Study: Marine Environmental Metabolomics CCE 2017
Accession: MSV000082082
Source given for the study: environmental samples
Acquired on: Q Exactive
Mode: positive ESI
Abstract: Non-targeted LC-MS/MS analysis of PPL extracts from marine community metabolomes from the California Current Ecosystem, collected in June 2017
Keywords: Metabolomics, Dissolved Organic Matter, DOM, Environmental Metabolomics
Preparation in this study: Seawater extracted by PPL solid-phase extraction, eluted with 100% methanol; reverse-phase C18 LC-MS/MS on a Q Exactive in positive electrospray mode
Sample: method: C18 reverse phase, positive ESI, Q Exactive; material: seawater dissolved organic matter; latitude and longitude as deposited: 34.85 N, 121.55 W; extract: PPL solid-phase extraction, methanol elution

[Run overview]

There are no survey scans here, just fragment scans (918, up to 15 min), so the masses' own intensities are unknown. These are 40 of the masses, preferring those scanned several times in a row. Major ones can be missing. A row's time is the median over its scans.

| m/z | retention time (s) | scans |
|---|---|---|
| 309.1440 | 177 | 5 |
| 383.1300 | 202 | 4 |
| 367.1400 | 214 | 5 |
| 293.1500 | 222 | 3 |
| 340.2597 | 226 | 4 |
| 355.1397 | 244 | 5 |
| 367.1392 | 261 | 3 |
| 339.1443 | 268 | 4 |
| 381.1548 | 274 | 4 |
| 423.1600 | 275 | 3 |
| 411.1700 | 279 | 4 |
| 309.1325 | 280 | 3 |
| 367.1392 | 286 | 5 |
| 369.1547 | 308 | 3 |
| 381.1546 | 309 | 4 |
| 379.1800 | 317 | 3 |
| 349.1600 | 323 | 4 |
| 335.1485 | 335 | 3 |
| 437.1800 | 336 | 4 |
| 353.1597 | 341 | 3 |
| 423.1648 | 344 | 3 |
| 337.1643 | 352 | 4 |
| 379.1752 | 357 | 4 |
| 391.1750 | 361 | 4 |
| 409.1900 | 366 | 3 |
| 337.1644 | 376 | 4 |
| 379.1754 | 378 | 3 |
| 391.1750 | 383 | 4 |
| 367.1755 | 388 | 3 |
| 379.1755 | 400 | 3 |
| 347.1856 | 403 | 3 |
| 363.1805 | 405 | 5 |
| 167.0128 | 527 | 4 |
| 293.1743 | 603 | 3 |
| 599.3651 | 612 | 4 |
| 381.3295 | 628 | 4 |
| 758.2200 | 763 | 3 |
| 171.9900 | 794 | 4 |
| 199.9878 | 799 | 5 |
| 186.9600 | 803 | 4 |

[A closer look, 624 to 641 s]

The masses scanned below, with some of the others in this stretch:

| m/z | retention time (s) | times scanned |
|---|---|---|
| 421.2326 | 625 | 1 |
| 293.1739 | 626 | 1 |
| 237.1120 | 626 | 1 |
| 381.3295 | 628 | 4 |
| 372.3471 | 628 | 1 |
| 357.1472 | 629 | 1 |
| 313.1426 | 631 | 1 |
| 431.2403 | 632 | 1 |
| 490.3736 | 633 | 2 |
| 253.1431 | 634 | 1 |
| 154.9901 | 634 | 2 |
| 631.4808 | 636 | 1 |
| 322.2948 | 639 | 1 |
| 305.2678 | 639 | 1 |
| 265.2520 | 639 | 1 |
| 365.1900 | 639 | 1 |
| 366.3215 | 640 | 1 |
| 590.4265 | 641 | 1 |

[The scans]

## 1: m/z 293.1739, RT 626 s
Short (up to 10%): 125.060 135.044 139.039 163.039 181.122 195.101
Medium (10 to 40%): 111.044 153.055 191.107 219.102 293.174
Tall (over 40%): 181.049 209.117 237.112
Ion C17H25O4+, likely [M+H]+ of C17H24O4; structure open.
Peak assignments:
111.044: C6H7O2+
153.055: C8H9O3+
163.039: C9H7O3+
181.049: C9H9O4+
191.107: C12H15O2+
195.101: C11H15O3+ (loss of C6H10O)
209.117: C12H17O3+ (loss of C5H8O)
219.102: C13H15O3+ (loss of C4H10O)
237.112: C13H17O4+ (loss of C4H8)
293.174: C17H25O4+ precursor

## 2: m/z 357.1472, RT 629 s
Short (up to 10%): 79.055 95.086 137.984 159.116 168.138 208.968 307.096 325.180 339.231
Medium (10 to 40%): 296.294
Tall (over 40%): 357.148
Small ions: 168.138 C10H18NO+, 95.086 C7H11+.

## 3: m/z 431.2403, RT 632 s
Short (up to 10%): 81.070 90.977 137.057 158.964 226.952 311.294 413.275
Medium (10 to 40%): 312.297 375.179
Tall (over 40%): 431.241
Ion formula probably C25H35O6+. This scan alone may not settle the call.

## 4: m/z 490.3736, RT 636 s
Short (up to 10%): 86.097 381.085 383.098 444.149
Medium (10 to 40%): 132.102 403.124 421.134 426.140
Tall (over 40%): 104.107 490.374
[M+H]+ of C26H51NO7; probably LDGCC 16:0, CCCCCCCCCCCCCCCC(=O)OCC(O)COC(OCC[N+](C)(C)C)C(=O)[O-] or a near isomer.
Chance of each structure for C26H51NO7 [M+H]+:
0.25 LDGCC 16:0, CCCCCCCCCCCCCCCC(=O)OCC(O)COC(OCC[N+](C)(C)C)C(=O)[O-]
0.75 not listed
Peak assignments:
104.107: C5H14NO+
132.102: C6H14NO2+
490.374: C26H52NO7+ precursor

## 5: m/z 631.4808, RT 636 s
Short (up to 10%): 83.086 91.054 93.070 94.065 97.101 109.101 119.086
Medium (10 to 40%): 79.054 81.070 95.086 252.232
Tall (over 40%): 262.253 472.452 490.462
Likely the lipid PE-Cer 32:2;O2 (C34H67N2O6P, [M+H]+).
Peak assignments:
79.054: C6H7+
81.070: C6H9+
83.086: C6H11+
91.054: C7H7+
93.070: C7H9+
94.065: C6H8N+
95.086: C7H11+
97.101: C7H13+
109.101: C8H13+
119.086: C9H11+
252.232: C16H30NO+
262.253: C18H32N+
472.452: C32H58NO+
490.462: C32H60NO2+

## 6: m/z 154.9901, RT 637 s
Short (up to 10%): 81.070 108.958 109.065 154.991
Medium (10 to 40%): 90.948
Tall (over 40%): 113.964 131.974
Probably not a sample metabolite as such: iron adduct ion, FeC4H7N2O+.

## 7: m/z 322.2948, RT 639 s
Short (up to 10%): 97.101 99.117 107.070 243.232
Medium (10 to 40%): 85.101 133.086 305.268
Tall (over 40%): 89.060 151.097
Tentatively 2-[2-(2-undecoxyethoxy)ethoxy]ethanol, CCCCCCCCCCCOCCOCCOCCO or a related isomer (C17H36O4, [M+NH4]+). Likely class: Organooxygen compounds.
Peak assignments:
85.101: C6H13+
107.070: C4H11O3+
151.097: C6H15O4+
305.268: C17H37O4+ (loss of NH3)

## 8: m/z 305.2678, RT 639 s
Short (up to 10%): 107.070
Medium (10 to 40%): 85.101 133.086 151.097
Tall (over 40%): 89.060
Elutes with scan 7, and the two masses fit one molecule, C17H36O4, as [M+NH4]+ there and [M+H]+ here. Tentatively 2-[2-(2-undecoxyethoxy)ethoxy]ethanol, CCCCCCCCCCCOCCOCCOCCO or a related isomer (C17H36O4, [M+H]+). Likely class: Organooxygen compounds.
Peak assignments:
85.101: C6H13+
107.070: C4H11O3+
151.097: C6H15O4+

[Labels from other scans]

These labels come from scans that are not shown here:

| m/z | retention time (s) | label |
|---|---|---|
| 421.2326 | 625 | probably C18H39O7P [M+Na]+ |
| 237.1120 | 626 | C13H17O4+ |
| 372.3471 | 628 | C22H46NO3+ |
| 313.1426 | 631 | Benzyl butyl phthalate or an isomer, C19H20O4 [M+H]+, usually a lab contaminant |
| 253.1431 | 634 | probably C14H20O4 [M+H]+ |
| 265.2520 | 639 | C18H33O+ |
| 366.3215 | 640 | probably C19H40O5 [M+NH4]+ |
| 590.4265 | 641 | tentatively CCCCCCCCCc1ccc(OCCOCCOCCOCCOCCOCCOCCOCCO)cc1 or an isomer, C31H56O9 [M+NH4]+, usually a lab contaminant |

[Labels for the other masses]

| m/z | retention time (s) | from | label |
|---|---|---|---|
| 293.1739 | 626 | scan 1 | probably C17H24O4 [M+H]+ |
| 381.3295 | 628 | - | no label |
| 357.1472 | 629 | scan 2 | no label |
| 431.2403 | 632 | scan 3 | tentatively C25H35O6+ |
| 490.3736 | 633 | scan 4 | likely LDGCC 16:0 or an isomer, C26H51NO7 [M+H]+ |
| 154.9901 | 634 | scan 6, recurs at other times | probably an iron adduct ion (perhaps background, or a peak's tail) |
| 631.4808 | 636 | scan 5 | likely PE-Cer 32:2;O2, C34H67N2O6P [M+H]+ |
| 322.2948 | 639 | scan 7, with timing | probably [M+NH4]+ of the molecule that gives 305.2678 (tentatively 2-[2-(2-undecoxyethoxy)ethoxy]ethanol or an isomer), usually a lab contaminant |
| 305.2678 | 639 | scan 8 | tentatively 2-[2-(2-undecoxyethoxy)ethoxy]ethanol or an isomer, C17H36O4 [M+H]+, usually a lab contaminant |
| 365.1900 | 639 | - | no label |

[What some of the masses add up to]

- At 639 s, 2 masses probably come from one molecule, tentatively 2-[2-(2-undecoxyethoxy)ethoxy]ethanol or an isomer (C17H36O4), usually a lab contaminant: 305.2678 [M+H]+ and 322.2948 [M+NH4]+.